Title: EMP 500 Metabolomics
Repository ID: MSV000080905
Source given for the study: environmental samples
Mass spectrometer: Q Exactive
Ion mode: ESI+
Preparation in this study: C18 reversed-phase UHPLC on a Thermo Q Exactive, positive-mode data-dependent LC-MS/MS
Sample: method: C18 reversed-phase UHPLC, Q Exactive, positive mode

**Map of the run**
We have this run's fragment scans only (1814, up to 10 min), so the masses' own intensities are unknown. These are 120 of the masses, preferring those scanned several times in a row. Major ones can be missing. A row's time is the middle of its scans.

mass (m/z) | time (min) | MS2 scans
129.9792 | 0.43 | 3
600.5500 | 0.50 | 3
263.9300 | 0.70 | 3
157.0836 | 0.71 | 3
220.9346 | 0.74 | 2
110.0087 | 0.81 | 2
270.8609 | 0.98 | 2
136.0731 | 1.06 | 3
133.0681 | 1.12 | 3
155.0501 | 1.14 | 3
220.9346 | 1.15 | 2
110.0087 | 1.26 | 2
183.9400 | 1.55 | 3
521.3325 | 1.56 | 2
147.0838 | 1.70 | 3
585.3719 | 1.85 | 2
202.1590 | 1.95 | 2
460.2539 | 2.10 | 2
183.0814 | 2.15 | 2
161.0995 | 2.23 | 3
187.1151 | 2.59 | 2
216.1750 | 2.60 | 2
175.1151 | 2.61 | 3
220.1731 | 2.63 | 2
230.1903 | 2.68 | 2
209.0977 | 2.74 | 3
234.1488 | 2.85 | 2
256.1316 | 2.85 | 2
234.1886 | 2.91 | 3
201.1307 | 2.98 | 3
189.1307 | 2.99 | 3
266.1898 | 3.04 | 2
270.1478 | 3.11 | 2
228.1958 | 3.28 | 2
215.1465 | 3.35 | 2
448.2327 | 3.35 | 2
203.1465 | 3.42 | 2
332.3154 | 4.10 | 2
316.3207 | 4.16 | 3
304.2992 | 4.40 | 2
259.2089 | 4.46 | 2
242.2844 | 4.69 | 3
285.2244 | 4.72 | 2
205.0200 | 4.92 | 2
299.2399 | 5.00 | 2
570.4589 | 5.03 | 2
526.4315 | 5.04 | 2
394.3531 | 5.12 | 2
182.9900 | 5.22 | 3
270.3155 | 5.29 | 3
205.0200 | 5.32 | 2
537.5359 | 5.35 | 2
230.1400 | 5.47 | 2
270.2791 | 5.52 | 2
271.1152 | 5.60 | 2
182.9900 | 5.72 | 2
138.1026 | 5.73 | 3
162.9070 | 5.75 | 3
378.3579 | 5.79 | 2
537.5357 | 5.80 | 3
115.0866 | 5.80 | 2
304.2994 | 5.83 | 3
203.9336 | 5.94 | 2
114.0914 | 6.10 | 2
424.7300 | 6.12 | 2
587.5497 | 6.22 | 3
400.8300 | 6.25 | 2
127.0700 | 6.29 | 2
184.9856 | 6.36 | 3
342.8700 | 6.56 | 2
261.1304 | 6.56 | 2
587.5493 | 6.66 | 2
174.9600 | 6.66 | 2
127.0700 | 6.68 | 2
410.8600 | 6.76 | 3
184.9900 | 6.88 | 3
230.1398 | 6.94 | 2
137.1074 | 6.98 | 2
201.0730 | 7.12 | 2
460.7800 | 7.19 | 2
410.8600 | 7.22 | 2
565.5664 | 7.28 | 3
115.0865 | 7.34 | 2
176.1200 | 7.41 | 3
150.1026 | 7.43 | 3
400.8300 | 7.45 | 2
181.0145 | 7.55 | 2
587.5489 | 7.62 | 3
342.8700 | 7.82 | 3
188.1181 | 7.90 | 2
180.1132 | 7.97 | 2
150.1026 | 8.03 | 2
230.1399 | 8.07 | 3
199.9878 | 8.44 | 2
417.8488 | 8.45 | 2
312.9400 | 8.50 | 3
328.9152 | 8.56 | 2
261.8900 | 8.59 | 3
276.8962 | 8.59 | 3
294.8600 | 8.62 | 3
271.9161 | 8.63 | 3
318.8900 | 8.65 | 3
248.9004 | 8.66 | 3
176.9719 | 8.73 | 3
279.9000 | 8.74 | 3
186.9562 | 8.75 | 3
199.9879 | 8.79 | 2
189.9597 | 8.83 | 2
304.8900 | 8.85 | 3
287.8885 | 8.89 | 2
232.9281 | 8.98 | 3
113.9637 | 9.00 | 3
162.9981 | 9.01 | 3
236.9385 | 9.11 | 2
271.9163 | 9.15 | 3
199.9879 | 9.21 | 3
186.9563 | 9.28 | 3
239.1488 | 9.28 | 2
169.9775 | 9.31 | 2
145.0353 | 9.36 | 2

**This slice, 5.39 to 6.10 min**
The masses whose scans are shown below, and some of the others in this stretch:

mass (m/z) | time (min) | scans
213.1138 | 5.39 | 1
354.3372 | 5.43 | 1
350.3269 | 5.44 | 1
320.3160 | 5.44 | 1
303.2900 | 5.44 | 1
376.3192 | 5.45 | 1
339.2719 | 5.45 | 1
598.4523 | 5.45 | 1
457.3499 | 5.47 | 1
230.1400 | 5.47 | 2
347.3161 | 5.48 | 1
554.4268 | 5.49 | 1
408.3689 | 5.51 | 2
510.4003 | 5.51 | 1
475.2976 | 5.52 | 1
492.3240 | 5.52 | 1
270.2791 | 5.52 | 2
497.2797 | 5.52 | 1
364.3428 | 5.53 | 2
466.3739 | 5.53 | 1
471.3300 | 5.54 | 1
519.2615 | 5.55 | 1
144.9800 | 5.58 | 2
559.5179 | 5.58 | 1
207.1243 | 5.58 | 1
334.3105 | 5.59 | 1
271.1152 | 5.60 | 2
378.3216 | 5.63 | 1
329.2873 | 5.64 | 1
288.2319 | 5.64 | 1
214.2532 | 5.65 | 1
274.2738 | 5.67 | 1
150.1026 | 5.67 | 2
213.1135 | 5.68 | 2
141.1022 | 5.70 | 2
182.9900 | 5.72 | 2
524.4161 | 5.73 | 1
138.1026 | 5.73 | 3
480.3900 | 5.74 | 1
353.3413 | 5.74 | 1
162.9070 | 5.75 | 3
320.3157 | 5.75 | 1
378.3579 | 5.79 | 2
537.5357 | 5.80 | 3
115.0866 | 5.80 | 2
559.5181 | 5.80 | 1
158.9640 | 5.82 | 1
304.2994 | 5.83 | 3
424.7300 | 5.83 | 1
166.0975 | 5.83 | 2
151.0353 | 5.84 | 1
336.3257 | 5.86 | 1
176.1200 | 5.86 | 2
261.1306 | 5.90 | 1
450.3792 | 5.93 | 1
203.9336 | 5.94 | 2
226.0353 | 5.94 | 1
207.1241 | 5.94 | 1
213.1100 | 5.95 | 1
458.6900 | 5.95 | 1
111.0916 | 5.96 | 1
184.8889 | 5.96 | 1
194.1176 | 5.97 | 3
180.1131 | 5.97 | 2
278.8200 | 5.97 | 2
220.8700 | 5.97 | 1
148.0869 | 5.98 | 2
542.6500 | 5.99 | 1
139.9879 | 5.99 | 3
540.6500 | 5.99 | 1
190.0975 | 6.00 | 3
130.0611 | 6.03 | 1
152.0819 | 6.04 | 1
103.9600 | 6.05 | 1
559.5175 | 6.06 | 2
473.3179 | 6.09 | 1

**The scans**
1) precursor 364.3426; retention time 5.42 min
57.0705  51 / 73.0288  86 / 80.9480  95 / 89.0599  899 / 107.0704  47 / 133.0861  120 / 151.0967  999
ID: Tentatively 2-[2-(2-tetradecoxyethoxy)ethoxy]ethanol, CCCCCCCCCCCCCCOCCOCCOCCO or a related isomer (C20H42O4, [M+NH4]+). Estimated probability 0.59.
Peak formulas, by exact mass:
- 151.0967 C6H15O4+
- 107.0704 C4H11O3+
- 73.0288 C3H5O2+
- 57.0705 C4H9+

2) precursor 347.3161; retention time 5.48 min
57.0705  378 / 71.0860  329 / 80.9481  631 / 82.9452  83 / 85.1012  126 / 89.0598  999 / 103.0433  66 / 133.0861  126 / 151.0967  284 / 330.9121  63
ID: Comes out with scan 1, and together they fit one molecule, C20H42O4, as [M+NH4]+ there and [M+H]+ here. Tentatively 2-[2-(2-tetradecoxyethoxy)ethoxy]ethanol, CCCCCCCCCCCCCCOCCOCCOCCO or a related isomer (C20H42O4, [M+H]+). Estimated probability 0.68. Likely class: Organooxygen compounds.
Peak formulas, by exact mass:
- 151.0967 C6H15O4+
- 85.1012 C6H13+
- 71.0860 C5H11+
- 57.0705 C4H9+

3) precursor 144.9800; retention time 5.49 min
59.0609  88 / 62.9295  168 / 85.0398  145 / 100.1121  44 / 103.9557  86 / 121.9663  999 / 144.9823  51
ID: Reads as inorganic or metal-containing ion. This scan alone may not settle the call. Estimated probability 0.67.

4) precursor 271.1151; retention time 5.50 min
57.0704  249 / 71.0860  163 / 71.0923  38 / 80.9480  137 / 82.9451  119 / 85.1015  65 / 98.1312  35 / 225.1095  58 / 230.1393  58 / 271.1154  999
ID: Reads as inorganic or metal-containing ion. This scan alone may not settle the call. Estimated probability 0.77.

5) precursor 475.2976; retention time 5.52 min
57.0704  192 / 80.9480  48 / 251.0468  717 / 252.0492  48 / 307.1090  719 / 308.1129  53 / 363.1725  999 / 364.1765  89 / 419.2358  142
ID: C28H44O4P+; most likely C28H43O4P as [M+H]+. No structure assigned. Estimated probability 0.90. Likely class: Organic phosphoric acids and derivatives.
Peak formulas, by exact mass:
- 419.2358 C24H36O4P+ (C4H8 lost)
- 363.1725 C20H28O4P+
- 307.1090 C16H20O4P+
- 251.0468 C12H12O4P+
- 57.0704 C4H9+

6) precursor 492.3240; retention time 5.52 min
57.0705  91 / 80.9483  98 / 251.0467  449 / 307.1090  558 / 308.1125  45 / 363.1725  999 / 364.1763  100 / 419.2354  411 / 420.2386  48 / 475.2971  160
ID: Appears at about the same time as scan 5, and together they fit one molecule, C28H43O4P, as [M+H]+ there and [M+NH4]+ here. Tentatively bis(2,4-ditert-butylphenyl) hydrogen phosphate, CC(C)(C)c1ccc(OP(=O)(O)Oc2ccc(C(C)(C)C)cc2C(C)(C)C)c(C(C)(C)C)c1 (C28H43O4P, [M+NH4]+). Estimated probability 0.64. Likely class: Organic phosphoric acids and derivatives.
Ranked candidates for C28H43O4P [M+NH4]+:
- bis(2,4-ditert-butylphenyl) hydrogen phosphate, CC(C)(C)c1ccc(OP(=O)(O)Oc2ccc(C(C)(C)C)cc2C(C)(C)C)c(C(C)(C)C)c1 0.64
- bis(2,6-ditert-butylphenyl) hydrogen phosphate, CC(C)(C)c1cccc(C(C)(C)C)c1OP(=O)(O)Oc1c(C(C)(C)C)cccc1C(C)(C)C 0.04
- bis(3,5-ditert-butylphenyl) hydrogen phosphate, CC(C)(C)c1cc(OP(=O)(O)Oc2cc(C(C)(C)C)cc(C(C)(C)C)c2)cc(C(C)(C)C)c1 0.03
- not listed 0.29
Peak formulas, by exact mass:
- 475.2971 C28H44O4P+ (NH3 lost)
- 419.2354 C24H36O4P+ (C4H11N lost)
- 363.1725 C20H28O4P+
- 307.1090 C16H20O4P+
- 251.0467 C12H12O4P+
- 57.0705 C4H9+

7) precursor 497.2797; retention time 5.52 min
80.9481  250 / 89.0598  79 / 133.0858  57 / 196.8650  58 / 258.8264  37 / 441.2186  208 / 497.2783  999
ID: Appears at about the same time as scan 6, and together they fit one molecule, C28H43O4P, as [M+NH4]+ there and [M+Na]+ here. From this scan alone: Ion formula probably C24H41N4O5S+. This scan alone may not settle the call.

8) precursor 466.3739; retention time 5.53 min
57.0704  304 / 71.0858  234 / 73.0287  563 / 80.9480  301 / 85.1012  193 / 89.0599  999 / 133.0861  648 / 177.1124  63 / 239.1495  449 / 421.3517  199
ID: Tentatively CCCCCCCCCCCCCOCCOCCOCCOCCOCC(=O)OC or a related isomer (C24H48O7, [M+NH4]+). Estimated probability 0.52. Likely class: Carboxylic acids and derivatives. This scan alone may not settle the call.
Peak formulas, by exact mass:
- 421.3517 C23H49O6+ (CH3NO lost)
- 239.1495 C10H23O6+
- 85.1012 C6H13+
- 73.0287 C3H5O2+
- 71.0858 C5H11+
- 57.0704 C4H9+

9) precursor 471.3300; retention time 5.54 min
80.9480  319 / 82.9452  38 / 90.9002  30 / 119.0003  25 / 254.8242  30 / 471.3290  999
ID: Elutes with scan 8, and the two masses fit one molecule, C24H48O7, as [M+NH4]+ there and [M+Na]+ here. So this ion is probably C24H48NaO7+.

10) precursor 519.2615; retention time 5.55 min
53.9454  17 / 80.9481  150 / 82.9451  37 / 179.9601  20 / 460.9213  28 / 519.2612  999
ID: Comes out with scan 6, and together they fit one molecule, C28H43O4P, as [M+NH4]+ there and [M+2Na-H]+ here. Without that clue: Ion formula probably C24H40N4NaO5S+. This ion alone may not settle the call.

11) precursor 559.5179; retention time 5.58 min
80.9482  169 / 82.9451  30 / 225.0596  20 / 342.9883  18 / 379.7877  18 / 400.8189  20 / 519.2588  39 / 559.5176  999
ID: Composition C34H68N2NaO2+; not identified further. This ion alone may not settle the call.

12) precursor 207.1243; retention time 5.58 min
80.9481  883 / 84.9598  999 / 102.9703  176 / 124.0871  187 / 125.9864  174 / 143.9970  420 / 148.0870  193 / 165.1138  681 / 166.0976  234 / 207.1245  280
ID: Composition C10H15N4O+; not identified further. This scan alone may not settle the call. Much of the strong signal is not assigned to this ion.

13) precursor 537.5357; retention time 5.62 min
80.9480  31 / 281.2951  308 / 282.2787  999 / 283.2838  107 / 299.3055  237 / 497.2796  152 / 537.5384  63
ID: Tentatively N-[2-(hexadecanoylamino)ethyl]hexadecanamide, CCCCCCCCCCCCCCCC(=O)NCCNC(=O)CCCCCCCCCCCCCCC or a related isomer (C34H68N2O2, [M+H]+). Estimated probability 0.68. Likely class: Fatty Acyls.
Peak formulas, by exact mass:
- 537.5384 precursor
- 299.3055 C18H39N2O+
- 282.2787 C18H36NO+
- 281.2951 C18H37N2+

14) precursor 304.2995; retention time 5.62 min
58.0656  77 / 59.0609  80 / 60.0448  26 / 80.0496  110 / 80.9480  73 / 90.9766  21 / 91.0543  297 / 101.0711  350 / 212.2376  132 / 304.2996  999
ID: [M]+ of C21H38N; probably Benzododecinium, CCCCCCCCCCCC[N+](C)(C)Cc1ccccc1 or a near isomer. Estimated probability 0.71. Likely class: Benzene and substituted derivatives.
Peak formulas, by exact mass:
- 304.2996 precursor
- 212.2376 C14H30N+ (C7H8 lost)
- 91.0543 C7H7+
- 80.0496 C5H6N+
- 58.0656 C3H8N+

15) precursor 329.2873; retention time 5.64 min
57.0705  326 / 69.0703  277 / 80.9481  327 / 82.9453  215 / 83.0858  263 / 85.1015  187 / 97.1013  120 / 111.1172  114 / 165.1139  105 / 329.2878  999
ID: Fragments with one fitting formula: 111.1172 C8H15+, 97.1013 C7H13+, 85.1015 C6H13+, 83.0858 C6H11+, 69.0703 C5H9+, 57.0705 C4H9+.

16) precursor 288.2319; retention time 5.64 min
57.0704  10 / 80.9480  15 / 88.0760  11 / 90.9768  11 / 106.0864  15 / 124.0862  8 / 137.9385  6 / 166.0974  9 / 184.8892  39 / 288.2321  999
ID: Fragments with one fitting formula: 88.0760 C4H10NO+, 57.0704 C4H9+.

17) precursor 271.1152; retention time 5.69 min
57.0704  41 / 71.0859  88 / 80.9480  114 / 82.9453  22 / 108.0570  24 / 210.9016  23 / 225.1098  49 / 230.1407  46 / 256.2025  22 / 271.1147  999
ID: Reads as inorganic or metal-containing ion. This scan alone may not settle the call. Estimated probability 0.78.

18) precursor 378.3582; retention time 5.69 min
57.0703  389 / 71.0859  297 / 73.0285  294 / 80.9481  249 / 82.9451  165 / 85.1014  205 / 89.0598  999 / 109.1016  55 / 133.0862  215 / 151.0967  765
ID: Tentatively 2-[2-(2-pentadecoxyethoxy)ethoxy]ethanol, CCCCCCCCCCCCCCCOCCOCCOCCO or a related isomer (C21H44O4, [M+NH4]+). Estimated probability 0.69. Likely class: Organooxygen compounds.
Peak formulas, by exact mass:
- 151.0967 C6H15O4+
- 109.1016 C8H13+
- 85.1014 C6H13+
- 73.0285 C3H5O2+
- 71.0859 C5H11+
- 57.0703 C4H9+

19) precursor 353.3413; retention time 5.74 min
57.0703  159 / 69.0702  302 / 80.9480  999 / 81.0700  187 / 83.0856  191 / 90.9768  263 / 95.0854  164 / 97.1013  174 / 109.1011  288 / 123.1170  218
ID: C23H45O2+; most likely C23H44O2 as [M+H]+. No structure assigned. This scan alone may not settle the call. Estimated probability 0.81.
Peak formulas, by exact mass:
- 123.1170 C9H15+
- 109.1011 C8H13+
- 97.1013 C7H13+
- 95.0854 C7H11+
- 83.0856 C6H11+
- 81.0700 C6H9+
- 69.0702 C5H9+
- 57.0703 C4H9+

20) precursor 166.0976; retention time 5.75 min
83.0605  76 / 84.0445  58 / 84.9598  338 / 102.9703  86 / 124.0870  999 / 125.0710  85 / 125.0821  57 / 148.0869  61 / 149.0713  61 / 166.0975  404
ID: Ion formula probably C8H12N3O+. Estimated probability 0.68.
Ranked candidates for C8H11N3O [M+H]+:
- N-(4,6-dimethylpyrimidin-2-yl)acetamide, CC(=O)Nc1nc(C)cc(C)n1 0.04
- 1-(4,6-dimethyl-1,3,5-triazin-2-yl)propan-2-one, CC(=O)Cc1nc(C)nc(C)n1 0.03
- N-(2,6-dimethylpyrimidin-4-yl)acetamide, CC(=O)Nc1cc(C)nc(C)n1 (in silico) 0.03
- not listed 0.90
Peak formulas, by exact mass:
- 166.0975 precursor
- 149.0713 C8H9N2O+ (NH3 lost)
- 148.0869 C8H10N3+ (H2O lost)
- 125.0710 C6H9N2O+ (C2H3N lost)
- 124.0870 C6H10N3+ (C2H2O lost)
- 84.0445 C4H6NO+ (C4H6N2 lost)
- 83.0605 C4H7N2+ (C4H5NO lost)

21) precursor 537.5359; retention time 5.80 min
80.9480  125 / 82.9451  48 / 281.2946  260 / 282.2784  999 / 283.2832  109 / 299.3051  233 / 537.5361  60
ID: Tentatively N-[2-(hexadecanoylamino)ethyl]hexadecanamide, CCCCCCCCCCCCCCCC(=O)NCCNC(=O)CCCCCCCCCCCCCCC or a related isomer (C34H68N2O2, [M+H]+). Estimated probability 0.67. Likely class: Fatty Acyls.
Peak formulas, by exact mass:
- 537.5361 precursor
- 299.3051 C18H39N2O+
- 282.2784 C18H36NO+
- 281.2946 C18H37N2+

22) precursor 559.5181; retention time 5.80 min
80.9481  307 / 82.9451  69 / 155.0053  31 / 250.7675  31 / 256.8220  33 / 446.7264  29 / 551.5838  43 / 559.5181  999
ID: Composition C34H68N2NaO2+; not identified further. This ion alone may not settle the call.

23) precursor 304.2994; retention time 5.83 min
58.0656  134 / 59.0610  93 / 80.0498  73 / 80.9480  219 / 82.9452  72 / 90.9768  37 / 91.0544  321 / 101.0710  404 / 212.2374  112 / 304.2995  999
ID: Composition C21H38N+; not identified further.

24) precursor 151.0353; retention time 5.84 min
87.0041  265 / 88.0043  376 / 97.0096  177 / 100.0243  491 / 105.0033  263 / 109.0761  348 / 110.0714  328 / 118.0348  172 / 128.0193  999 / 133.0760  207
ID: Reads as magnesium adduct ion (MgC5H7N2O2+). Estimated probability 0.81.

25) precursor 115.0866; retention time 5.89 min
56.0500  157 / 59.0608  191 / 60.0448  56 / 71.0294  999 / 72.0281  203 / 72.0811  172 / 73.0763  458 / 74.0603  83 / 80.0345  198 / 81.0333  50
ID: C5H11N2O+; most likely C5H10N2O as [M+H]+. No structure assigned. Much of the strong signal is not assigned to this ion.

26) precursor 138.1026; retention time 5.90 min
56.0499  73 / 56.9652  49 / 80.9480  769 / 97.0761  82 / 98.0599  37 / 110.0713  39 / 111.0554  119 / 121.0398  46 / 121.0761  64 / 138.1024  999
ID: Ion formula probably C7H12N3+.

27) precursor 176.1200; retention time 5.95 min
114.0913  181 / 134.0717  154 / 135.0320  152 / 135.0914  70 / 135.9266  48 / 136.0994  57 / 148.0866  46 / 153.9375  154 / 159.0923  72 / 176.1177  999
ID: No confident match or formula.

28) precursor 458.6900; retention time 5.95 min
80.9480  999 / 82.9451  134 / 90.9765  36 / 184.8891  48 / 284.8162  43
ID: Reads as inorganic or metal-containing ion. Estimated probability 0.65.

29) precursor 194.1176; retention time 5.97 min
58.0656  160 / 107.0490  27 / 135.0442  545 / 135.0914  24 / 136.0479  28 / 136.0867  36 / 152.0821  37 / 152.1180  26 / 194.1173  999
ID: Composition C11H16NO2+; not identified further. This scan alone may not settle the call. Estimated probability 0.97.
Ranked candidates for C11H16NO2 [M]+:
- (4-carboxyphenyl)methyl-trimethylazanium, C[N+](C)(C)Cc1ccc(C(=O)O)cc1 0.37
- not listed 0.63
Peak formulas, by exact mass:
- 194.1173 precursor
- 135.0442 C8H7O2+ (C3H9N lost)
- 107.0490 C7H7O+ (C4H9NO lost)
- 58.0656 C3H8N+

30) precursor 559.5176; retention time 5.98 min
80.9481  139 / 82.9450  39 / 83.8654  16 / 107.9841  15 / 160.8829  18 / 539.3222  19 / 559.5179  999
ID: Composition C34H68N2NaO2+; not identified further. This ion alone may not settle the call.

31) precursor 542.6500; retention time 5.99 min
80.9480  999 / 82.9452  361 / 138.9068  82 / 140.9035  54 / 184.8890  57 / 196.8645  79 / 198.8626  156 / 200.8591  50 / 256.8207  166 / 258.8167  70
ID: Reads as inorganic or metal-containing ion. Estimated probability 0.65.

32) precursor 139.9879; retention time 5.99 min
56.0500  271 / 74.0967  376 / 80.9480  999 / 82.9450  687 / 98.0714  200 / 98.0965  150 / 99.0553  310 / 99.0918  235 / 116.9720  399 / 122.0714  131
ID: Not annotated.

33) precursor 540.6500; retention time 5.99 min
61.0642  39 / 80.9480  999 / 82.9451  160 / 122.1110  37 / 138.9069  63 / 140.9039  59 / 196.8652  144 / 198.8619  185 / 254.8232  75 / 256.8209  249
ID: Reads as inorganic or metal-containing ion. Estimated probability 0.80.

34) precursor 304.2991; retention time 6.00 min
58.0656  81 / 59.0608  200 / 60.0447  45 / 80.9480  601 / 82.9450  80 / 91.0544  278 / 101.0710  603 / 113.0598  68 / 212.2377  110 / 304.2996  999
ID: Composition C21H38N+; not identified further. Much of the strong signal is not assigned to this ion.

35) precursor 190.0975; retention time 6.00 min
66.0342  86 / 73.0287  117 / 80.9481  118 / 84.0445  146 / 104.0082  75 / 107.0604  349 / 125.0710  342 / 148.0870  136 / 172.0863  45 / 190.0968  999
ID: C10H12N3O+; most likely C10H11N3O as [M+H]+. No structure assigned. Estimated probability 0.70.
Ranked candidates for C10H11N3O [M+H]+:
- Cc1cc(C)n2c(=O)cc(C)nc2n1 (in silico) 0.12
- not listed 0.88
Peak formulas, by exact mass:
- 190.0968 precursor
- 172.0863 C10H10N3+ (H2O lost)
- 148.0870 C8H10N3+ (C2H2O lost)
- 125.0710 C6H9N2O+ (C4H3N lost)
- 107.0604 C6H7N2+ (C4H5NO lost)
- 84.0445 C4H6NO+
- 66.0342 C4H4N+

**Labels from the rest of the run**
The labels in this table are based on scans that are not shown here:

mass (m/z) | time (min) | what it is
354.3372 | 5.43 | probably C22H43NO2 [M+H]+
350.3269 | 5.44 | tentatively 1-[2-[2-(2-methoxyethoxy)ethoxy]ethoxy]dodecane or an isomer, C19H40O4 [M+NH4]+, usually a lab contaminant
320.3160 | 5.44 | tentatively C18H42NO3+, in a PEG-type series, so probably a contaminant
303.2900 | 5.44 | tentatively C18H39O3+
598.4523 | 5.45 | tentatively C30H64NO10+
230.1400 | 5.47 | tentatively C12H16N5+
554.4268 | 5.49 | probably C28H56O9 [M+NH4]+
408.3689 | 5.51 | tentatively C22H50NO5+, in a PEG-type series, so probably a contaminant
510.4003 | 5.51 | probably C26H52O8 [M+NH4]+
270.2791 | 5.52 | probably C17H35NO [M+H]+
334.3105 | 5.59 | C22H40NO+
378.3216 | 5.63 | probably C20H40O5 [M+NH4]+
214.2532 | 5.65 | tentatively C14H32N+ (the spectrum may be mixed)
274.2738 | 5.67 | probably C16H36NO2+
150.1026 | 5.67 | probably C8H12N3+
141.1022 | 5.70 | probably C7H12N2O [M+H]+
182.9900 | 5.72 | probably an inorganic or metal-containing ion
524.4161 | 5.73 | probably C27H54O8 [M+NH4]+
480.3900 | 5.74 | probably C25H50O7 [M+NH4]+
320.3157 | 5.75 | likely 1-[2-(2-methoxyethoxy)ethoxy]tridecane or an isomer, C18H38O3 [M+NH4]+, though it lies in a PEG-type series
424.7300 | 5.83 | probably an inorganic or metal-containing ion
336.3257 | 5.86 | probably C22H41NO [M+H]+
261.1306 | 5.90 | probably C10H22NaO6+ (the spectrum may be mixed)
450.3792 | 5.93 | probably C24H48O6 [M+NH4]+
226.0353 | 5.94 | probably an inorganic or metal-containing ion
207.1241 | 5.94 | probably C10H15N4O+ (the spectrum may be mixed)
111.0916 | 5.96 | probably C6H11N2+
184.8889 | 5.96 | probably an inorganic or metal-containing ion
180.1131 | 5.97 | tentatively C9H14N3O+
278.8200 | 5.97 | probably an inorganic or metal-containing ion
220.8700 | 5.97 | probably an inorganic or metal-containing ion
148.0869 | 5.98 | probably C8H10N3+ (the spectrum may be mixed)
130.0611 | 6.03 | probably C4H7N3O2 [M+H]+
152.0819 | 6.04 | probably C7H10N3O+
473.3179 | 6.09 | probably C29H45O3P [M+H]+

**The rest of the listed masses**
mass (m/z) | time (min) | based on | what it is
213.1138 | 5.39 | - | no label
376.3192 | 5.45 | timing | probably [M+Na]+ of the molecule that gives 354.3372 (C22H43NO2)
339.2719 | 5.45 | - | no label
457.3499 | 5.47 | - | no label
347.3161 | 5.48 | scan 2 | tentatively 2-[2-(2-tetradecoxyethoxy)ethoxy]ethanol or an isomer, C20H42O4 [M+H]+, usually a lab contaminant
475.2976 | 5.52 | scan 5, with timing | probably [M+H]+ of the molecule that gives 492.3240 (C28H43O4P), usually a lab contaminant
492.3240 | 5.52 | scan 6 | tentatively bis(2,4-ditert-butylphenyl) hydrogen phosphate, C28H43O4P [M+NH4]+, usually a lab contaminant
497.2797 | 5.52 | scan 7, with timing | tentatively C24H41N4O5S+, though it may just be [M+Na]+ of the molecule that gives 492.3240 (C28H43O4P), usually a lab contaminant
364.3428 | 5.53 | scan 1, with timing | probably [M+NH4]+ of the molecule that gives 347.3161 (tentatively 2-[2-(2-tetradecoxyethoxy)ethoxy]ethanol or an isomer), usually a lab contaminant
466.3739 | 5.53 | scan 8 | tentatively CCCCCCCCCCCCCOCCOCCOCCOCCOCC(=O)OC or an isomer, C24H48O7 [M+NH4]+, usually a lab contaminant
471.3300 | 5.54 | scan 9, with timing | probably [M+Na]+ of the molecule that gives 466.3739 (tentatively CCCCCCCCCCCCCOCCOCCOCCOCCOCC(=O)OC or an isomer), usually a lab contaminant
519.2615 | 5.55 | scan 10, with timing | tentatively C24H40N4NaO5S+, though it may just be [M+2Na-H]+ of the molecule that gives 492.3240 (C28H43O4P), usually a lab contaminant
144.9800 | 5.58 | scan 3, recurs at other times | probably an inorganic or metal-containing ion (perhaps background, or a peak's tail)
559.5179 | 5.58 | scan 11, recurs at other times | probably C34H68N2NaO2+ (perhaps background, or a peak's tail)
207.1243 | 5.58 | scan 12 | probably C10H15N4O+ (the spectrum may be mixed)
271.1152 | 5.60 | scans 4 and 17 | probably an inorganic or metal-containing ion
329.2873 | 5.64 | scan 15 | no label
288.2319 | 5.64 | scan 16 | no label
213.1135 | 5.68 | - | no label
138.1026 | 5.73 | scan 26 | tentatively C7H12N3+
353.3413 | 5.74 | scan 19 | probably C23H44O2 [M+H]+
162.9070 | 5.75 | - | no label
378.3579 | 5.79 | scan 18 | tentatively 2-[2-(2-pentadecoxyethoxy)ethoxy]ethanol or an isomer, C21H44O4 [M+NH4]+, usually a lab contaminant
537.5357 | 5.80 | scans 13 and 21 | tentatively N-[2-(hexadecanoylamino)ethyl]hexadecanamide or an isomer, C34H68N2O2 [M+H]+, usually a lab contaminant
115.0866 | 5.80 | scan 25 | probably C5H10N2O [M+H]+ (the spectrum may be mixed)
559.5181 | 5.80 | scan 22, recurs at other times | probably C34H68N2NaO2+ (perhaps background, or a peak's tail)
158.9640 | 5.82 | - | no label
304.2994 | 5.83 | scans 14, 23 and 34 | likely Benzododecinium or an isomer, C21H38N [M]+, usually a lab contaminant
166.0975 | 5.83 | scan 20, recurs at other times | tentatively C8H12N3O+ (perhaps background, or a peak's tail)
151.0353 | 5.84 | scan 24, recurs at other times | probably a magnesium adduct ion (perhaps background, or a peak's tail)
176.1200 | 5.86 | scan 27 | no label
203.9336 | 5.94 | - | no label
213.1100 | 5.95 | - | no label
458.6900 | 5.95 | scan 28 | probably an inorganic or metal-containing ion
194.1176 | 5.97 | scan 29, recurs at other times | probably C11H16NO2+ (perhaps background, or a peak's tail)
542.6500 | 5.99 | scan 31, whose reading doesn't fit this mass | no label
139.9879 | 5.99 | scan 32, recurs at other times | no label (perhaps background, or a peak's tail)
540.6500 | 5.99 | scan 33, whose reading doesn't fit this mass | no label
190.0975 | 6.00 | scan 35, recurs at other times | probably C10H11N3O [M+H]+ (perhaps background, or a peak's tail)
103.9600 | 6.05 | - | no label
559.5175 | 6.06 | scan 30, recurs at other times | probably C34H68N2NaO2+ (perhaps background, or a peak's tail)

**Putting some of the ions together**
- At 5.43 min, 2 masses probably come from one molecule, C22H43NO2: 354.3372 [M+H]+ and 376.3192 [M+Na]+.
- At 5.48 min, 2 masses probably come from one molecule, tentatively 2-[2-(2-tetradecoxyethoxy)ethoxy]ethanol or an isomer (C20H42O4), usually a lab contaminant: 347.3161 [M+H]+ and 364.3428 [M+NH4]+.
- At 5.52 min, 2 masses probably come from one molecule, tentatively bis(2,4-ditert-butylphenyl) hydrogen phosphate (C28H43O4P), usually a lab contaminant: 492.3240 [M+NH4]+ and 475.2976 [M+H]+.
- At 5.53 min, 2 masses probably come from one molecule, tentatively CCCCCCCCCCCCCOCCOCCOCCOCCOCC(=O)OC or an isomer (C24H48O7), usually a lab contaminant: 466.3739 [M+NH4]+ and 471.3300 [M+Na]+.